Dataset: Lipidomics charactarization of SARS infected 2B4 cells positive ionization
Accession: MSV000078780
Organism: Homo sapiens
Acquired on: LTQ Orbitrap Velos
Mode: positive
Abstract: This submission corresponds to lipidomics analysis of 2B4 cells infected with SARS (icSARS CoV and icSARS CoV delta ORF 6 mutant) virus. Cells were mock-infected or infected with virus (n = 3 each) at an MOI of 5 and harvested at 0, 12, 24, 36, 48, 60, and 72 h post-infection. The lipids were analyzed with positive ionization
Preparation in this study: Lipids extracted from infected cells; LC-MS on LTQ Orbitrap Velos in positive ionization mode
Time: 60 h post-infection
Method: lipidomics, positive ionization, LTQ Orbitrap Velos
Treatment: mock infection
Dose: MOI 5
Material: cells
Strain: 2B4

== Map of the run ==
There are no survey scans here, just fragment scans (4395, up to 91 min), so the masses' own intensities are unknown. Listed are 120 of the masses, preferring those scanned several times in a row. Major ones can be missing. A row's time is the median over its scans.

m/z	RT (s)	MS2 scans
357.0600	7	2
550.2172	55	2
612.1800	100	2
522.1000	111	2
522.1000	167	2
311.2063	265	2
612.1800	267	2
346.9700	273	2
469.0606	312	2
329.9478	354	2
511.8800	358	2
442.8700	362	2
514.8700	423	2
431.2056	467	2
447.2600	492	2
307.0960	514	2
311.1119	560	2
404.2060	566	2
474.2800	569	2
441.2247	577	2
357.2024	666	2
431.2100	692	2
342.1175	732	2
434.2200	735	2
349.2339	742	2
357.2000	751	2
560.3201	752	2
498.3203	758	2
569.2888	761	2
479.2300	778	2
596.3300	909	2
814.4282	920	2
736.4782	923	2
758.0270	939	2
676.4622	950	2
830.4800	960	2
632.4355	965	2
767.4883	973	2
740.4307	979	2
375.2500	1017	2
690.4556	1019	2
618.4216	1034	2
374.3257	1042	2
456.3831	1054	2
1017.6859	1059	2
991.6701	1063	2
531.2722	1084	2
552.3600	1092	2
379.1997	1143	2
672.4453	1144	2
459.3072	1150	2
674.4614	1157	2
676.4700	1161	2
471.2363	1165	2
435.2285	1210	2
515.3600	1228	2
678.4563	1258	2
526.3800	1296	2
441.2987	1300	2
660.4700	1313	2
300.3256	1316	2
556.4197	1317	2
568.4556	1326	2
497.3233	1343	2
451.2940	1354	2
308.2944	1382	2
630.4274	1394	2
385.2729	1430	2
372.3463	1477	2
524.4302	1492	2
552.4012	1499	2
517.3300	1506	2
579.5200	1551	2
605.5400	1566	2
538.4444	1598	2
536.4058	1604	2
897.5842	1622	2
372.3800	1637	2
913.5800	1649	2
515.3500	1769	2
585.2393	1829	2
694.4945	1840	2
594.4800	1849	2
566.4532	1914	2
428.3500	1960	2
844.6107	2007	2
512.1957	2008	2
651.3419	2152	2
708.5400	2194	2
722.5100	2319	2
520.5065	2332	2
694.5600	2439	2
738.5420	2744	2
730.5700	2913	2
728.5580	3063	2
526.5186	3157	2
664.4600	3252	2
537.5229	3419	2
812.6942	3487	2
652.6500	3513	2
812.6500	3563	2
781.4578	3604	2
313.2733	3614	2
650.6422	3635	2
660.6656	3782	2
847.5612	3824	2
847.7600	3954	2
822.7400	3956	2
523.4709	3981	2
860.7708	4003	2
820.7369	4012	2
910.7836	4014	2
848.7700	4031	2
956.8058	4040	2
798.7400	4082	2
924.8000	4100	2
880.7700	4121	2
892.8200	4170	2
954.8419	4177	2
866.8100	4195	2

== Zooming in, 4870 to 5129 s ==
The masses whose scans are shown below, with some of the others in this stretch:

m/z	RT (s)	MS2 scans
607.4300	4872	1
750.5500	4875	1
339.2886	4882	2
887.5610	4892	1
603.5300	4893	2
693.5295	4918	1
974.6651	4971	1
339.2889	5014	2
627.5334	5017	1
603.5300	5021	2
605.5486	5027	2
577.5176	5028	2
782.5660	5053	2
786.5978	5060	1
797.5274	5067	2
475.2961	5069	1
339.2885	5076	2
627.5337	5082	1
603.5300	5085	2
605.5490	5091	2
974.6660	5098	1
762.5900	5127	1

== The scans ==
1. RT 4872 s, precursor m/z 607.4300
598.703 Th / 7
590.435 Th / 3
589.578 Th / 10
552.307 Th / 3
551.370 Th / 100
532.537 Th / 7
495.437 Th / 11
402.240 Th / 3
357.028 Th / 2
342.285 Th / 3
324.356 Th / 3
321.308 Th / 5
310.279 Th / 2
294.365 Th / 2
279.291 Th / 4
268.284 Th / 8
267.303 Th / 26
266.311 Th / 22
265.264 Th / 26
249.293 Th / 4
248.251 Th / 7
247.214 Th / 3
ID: Mass differences fit C4H8 to 551.370. Tentative formulas, best first: C34H59N2O7+, score 0.13. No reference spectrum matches.

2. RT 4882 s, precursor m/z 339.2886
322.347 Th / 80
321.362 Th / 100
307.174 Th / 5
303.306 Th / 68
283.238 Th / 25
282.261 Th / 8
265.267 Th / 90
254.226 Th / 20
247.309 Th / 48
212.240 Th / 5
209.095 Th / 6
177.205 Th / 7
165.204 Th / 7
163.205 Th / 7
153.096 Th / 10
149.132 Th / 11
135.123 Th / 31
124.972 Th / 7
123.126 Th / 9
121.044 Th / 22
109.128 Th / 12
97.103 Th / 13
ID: Composition C21H39O3+; not identified further. This scan alone may not settle the call. Much of the strong signal is not assigned to this ion.

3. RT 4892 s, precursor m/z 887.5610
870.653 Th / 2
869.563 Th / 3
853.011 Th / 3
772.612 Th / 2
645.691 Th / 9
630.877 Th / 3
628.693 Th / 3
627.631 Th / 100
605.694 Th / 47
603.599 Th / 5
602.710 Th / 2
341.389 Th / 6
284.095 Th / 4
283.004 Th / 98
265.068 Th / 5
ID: Ion formula probably C45H85NaO13P+. This scan alone may not settle the call.

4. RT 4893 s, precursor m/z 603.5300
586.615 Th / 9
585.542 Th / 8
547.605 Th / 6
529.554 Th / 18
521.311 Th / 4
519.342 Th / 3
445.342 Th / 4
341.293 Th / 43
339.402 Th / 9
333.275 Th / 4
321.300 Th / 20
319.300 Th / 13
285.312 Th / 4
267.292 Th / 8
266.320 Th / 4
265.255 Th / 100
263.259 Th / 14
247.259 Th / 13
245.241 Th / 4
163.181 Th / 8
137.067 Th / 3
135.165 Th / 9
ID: Composition C39H71O4+; not identified further. This scan alone may not settle the call.

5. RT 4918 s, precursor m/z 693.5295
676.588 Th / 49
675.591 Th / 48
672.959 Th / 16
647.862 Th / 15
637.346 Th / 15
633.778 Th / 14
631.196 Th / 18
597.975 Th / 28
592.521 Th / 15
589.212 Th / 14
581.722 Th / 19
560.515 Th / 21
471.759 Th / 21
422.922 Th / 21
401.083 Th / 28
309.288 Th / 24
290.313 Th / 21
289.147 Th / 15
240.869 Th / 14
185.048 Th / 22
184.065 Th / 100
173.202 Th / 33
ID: Low-mass fragments fit 173.202 C10H25N2+. No formula scored well. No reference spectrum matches.

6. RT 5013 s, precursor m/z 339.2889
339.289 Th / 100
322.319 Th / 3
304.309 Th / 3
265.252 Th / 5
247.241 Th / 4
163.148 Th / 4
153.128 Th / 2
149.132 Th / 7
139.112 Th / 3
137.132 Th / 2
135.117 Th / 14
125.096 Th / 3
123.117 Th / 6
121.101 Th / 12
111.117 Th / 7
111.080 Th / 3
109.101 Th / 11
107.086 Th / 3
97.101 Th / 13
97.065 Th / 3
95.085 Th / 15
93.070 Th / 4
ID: Composition C21H39O3+; not identified further. (p = 1.00).
Peak formulas, by exact mass: 339.289: C21H39O3+ precursor; 265.252: C18H33O+ (loss of C3H6O2); 247.241: C18H31+ (loss of C3H8O3); 163.148: C12H19+; 153.128: C10H17O+; 149.132: C11H17+; 139.112: C9H15O+; 137.132: C10H17+; 135.117: C10H15+; 125.096: C8H13O+; 123.117: C9H15+; 121.101: C9H13+; 111.117: C8H15+; 111.080: C7H11O+; 109.101: C8H13+; 107.086: C8H11+; 97.101: C7H13+; 97.065: C6H9O+; 95.085: C7H11+; 93.070: C7H9+

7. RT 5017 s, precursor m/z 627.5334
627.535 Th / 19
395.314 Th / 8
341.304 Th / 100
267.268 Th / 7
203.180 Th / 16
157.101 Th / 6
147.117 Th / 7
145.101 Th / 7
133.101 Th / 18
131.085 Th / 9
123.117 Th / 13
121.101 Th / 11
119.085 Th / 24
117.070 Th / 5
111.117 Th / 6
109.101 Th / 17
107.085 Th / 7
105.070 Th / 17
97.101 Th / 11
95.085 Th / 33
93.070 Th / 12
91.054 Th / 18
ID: Ion C41H71O4+, likely [M+H-H2O]+ of C41H72O5; structure open. (p = 0.95). Class: Glycerolipids.
Peak formulas, by exact mass: 627.535: C41H71O4+ precursor; 395.314: C24H43O4+; 341.304: C21H41O3+; 267.268: C18H35O+; 203.180: C15H23+; 157.101: C12H13+; 147.117: C11H15+; 145.101: C11H13+; 133.101: C10H13+; 131.085: C10H11+; 123.117: C9H15+; 121.101: C9H13+; 119.085: C9H11+; 117.070: C9H9+; 111.117: C8H15+; 109.101: C8H13+; 107.085: C8H11+; 105.070: C8H9+; 97.101: C7H13+; 95.085: C7H11+; 93.070: C7H9+; 91.054: C7H7+

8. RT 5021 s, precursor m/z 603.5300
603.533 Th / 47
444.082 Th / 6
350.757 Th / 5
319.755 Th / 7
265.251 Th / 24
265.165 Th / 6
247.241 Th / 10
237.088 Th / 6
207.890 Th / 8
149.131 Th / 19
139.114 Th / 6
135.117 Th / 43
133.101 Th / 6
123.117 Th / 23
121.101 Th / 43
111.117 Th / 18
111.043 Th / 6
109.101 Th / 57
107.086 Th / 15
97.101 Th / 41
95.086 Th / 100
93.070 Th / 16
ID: Ion C39H71O4+, likely [M+H-H2O]+ of C39H72O5; structure open. (p = 0.93).
Peak formulas, by exact mass: 603.533: C39H71O4+ precursor; 265.251: C18H33O+; 247.241: C18H31+; 149.131: C11H17+; 135.117: C10H15+; 133.101: C10H13+; 123.117: C9H15+; 121.101: C9H13+; 111.117: C8H15+; 109.101: C8H13+; 107.086: C8H11+; 97.101: C7H13+; 95.086: C7H11+; 93.070: C7H9+

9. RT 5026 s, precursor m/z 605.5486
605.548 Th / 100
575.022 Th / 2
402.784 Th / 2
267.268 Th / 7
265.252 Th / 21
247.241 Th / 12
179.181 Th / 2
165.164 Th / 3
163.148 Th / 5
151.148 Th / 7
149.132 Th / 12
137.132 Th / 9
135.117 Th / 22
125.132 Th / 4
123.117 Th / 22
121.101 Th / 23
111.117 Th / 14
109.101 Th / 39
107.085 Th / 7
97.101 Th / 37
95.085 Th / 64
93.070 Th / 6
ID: Ion C39H73O4+, likely [M+H-H2O]+ of C39H74O5; structure open. (p = 0.94). Class: Glycerolipids.
Peak formulas, by exact mass: 605.548: C39H73O4+ precursor; 267.268: C18H35O+; 265.252: C18H33O+; 247.241: C18H31+; 165.164: C12H21+; 163.148: C12H19+; 151.148: C11H19+; 149.132: C11H17+; 137.132: C10H17+; 135.117: C10H15+; 125.132: C9H17+; 123.117: C9H15+; 121.101: C9H13+; 111.117: C8H15+; 109.101: C8H13+; 107.085: C8H11+; 97.101: C7H13+; 95.085: C7H11+; 93.070: C7H9+

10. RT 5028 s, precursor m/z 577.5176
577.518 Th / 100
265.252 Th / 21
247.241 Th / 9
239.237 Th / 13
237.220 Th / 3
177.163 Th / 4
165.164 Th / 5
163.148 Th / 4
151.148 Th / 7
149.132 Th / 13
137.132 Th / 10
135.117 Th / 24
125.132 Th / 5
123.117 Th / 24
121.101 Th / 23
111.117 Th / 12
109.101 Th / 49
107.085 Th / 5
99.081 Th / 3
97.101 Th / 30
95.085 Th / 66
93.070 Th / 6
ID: Composition C37H69O4+; not identified further. (p = 1.00). Class: Glycerolipids.
Peak formulas, by exact mass: 577.518: C37H69O4+ precursor; 265.252: C18H33O+; 247.241: C18H31+; 239.237: C16H31O+; 237.220: C16H29O+; 177.163: C13H21+; 165.164: C12H21+; 163.148: C12H19+; 151.148: C11H19+; 149.132: C11H17+; 137.132: C10H17+; 135.117: C10H15+; 125.132: C9H17+; 123.117: C9H15+; 121.101: C9H13+; 111.117: C8H15+; 109.101: C8H13+; 107.085: C8H11+; 99.081: C6H11O+; 97.101: C7H13+; 95.085: C7H11+; 93.070: C7H9+

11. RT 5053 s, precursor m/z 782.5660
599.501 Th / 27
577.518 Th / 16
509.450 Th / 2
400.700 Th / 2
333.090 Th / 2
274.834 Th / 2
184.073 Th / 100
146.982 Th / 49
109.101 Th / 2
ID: Composition C42H82NNaO8P+; not identified further. (p = 0.97). Class: Glycerophospholipids.
Peak formulas, by exact mass: 146.982: C2H5NaO4P+

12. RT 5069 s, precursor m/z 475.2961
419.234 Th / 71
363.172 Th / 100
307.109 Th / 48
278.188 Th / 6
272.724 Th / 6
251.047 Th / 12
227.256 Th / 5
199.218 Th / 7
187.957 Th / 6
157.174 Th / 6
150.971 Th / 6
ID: Ion C28H44O4P+, likely [M+H]+ of C28H43O4P; structure open. (p = 0.97). Class: Organic phosphoric acids and derivatives.
Peak formulas, by exact mass: 419.234: C24H36O4P+ (loss of C4H8); 363.172: C20H28O4P+; 307.109: C16H20O4P+; 251.047: C12H12O4P+
Chance of each structure for C28H43O4P [M+H]+: 0.35 bis(2,4-ditert-butylphenyl) hydrogen phosphate, CC(C)(C)c1ccc(OP(=O)(O)Oc2ccc(C(C)(C)C)cc2C(C)(C)C)c(C(C)(C)C)c1; 0.65 something else

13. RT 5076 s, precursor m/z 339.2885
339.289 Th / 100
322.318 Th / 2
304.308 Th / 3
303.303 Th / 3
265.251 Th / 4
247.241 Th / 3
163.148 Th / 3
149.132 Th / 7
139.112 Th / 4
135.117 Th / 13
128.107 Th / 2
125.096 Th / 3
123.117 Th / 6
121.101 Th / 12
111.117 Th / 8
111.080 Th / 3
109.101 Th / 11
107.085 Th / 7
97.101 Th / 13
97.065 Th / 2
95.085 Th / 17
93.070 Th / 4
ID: Composition C21H39O3+; not identified further. (p = 1.00).
Peak formulas, by exact mass: 339.289: C21H39O3+ precursor; 265.251: C18H33O+ (loss of C3H6O2); 247.241: C18H31+ (loss of C3H8O3); 163.148: C12H19+; 149.132: C11H17+; 139.112: C9H15O+; 135.117: C10H15+; 125.096: C8H13O+; 123.117: C9H15+; 121.101: C9H13+; 111.117: C8H15+; 111.080: C7H11O+; 109.101: C8H13+; 107.085: C8H11+; 97.101: C7H13+; 97.065: C6H9O+; 95.085: C7H11+; 93.070: C7H9+

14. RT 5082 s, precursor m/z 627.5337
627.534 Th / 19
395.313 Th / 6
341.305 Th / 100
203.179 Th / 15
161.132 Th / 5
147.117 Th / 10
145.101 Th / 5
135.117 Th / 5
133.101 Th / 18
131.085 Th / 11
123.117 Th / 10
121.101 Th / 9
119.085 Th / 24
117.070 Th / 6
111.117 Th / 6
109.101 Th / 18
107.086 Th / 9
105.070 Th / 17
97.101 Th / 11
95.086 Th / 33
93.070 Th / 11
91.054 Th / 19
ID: Ion C41H71O4+, likely [M+H-H2O]+ of C41H72O5; structure open. (p = 0.95).
Peak formulas, by exact mass: 627.534: C41H71O4+ precursor; 341.305: C21H41O3+; 203.179: C15H23+; 161.132: C12H17+; 147.117: C11H15+; 145.101: C11H13+; 135.117: C10H15+; 133.101: C10H13+; 131.085: C10H11+; 123.117: C9H15+; 121.101: C9H13+; 119.085: C9H11+; 117.070: C9H9+; 111.117: C8H15+; 109.101: C8H13+; 107.086: C8H11+; 105.070: C8H9+; 97.101: C7H13+; 95.086: C7H11+; 93.070: C7H9+; 91.054: C7H7+

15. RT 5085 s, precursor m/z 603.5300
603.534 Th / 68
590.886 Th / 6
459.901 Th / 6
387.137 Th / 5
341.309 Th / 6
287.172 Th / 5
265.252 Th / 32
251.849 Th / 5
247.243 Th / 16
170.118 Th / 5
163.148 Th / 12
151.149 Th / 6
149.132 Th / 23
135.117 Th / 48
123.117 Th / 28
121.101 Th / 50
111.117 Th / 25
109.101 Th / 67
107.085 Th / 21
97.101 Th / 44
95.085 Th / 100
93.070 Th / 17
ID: Ion C39H71O4+, likely [M+H-H2O]+ of C39H72O5; structure open. (p = 0.94).
Peak formulas, by exact mass: 603.534: C39H71O4+ precursor; 265.252: C18H33O+; 247.243: C18H31+; 163.148: C12H19+; 151.149: C11H19+; 149.132: C11H17+; 135.117: C10H15+; 123.117: C9H15+; 121.101: C9H13+; 111.117: C8H15+; 109.101: C8H13+; 107.085: C8H11+; 97.101: C7H13+; 95.085: C7H11+; 93.070: C7H9+

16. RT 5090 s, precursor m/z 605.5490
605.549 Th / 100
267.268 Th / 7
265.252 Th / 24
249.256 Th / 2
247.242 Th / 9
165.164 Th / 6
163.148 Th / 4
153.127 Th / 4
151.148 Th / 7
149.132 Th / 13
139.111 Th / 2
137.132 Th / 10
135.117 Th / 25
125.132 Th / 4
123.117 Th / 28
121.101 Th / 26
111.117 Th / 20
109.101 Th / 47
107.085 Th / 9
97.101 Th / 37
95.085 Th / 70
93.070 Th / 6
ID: Ion C39H73O4+, likely [M+H-H2O]+ of C39H74O5; structure open. (p = 0.95). Class: Glycerolipids.
Peak formulas, by exact mass: 605.549: C39H73O4+ precursor; 267.268: C18H35O+; 265.252: C18H33O+; 247.242: C18H31+; 165.164: C12H21+; 163.148: C12H19+; 153.127: C10H17O+; 151.148: C11H19+; 149.132: C11H17+; 137.132: C10H17+; 135.117: C10H15+; 125.132: C9H17+; 123.117: C9H15+; 121.101: C9H13+; 111.117: C8H15+; 109.101: C8H13+; 107.085: C8H11+; 97.101: C7H13+; 95.085: C7H11+; 93.070: C7H9+

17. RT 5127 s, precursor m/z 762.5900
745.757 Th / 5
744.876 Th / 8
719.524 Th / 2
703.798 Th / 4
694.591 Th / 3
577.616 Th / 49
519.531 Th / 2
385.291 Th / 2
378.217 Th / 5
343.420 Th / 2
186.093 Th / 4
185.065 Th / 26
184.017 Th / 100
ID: Ion formula probably C44H81N3O5P+. Another ion of the same compound would help confirm this. (p = 0.52)

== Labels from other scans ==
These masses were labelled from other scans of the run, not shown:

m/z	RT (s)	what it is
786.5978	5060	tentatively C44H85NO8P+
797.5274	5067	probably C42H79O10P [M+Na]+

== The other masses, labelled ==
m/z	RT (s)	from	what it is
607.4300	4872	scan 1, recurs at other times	unknown (perhaps background, or a peak's tail)
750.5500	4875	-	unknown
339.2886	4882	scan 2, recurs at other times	probably C21H39O3+ (the spectrum may be mixed) (perhaps background, or a peak's tail)
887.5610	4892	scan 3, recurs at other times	tentatively C45H85NaO13P+ (perhaps background, or a peak's tail)
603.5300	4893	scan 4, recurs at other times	probably C39H71O4+ (perhaps background, or a peak's tail)
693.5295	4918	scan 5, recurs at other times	unknown (perhaps background, or a peak's tail)
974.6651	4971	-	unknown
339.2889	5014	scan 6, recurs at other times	C21H39O3+ (perhaps background, or a peak's tail)
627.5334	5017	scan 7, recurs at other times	probably C41H72O5 [M+H-H2O]+ (perhaps background, or a peak's tail)
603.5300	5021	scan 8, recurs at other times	probably C39H72O5 [M+H-H2O]+ (perhaps background, or a peak's tail)
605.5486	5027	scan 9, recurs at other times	probably C39H74O5 [M+H-H2O]+ (perhaps background, or a peak's tail)
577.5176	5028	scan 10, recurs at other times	C37H69O4+ (perhaps background, or a peak's tail)
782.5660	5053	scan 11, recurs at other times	C42H82NNaO8P+ (perhaps background, or a peak's tail)
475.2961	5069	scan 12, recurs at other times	probably C28H43O4P [M+H]+ (perhaps background, or a peak's tail)
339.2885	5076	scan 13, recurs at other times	C21H39O3+ (perhaps background, or a peak's tail)
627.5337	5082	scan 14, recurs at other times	probably C41H72O5 [M+H-H2O]+ (perhaps background, or a peak's tail)
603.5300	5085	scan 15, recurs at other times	probably C39H72O5 [M+H-H2O]+ (perhaps background, or a peak's tail)
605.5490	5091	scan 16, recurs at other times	probably C39H74O5 [M+H-H2O]+ (perhaps background, or a peak's tail)
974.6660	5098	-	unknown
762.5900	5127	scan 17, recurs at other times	tentatively C44H81N3O5P+ (perhaps background, or a peak's tail)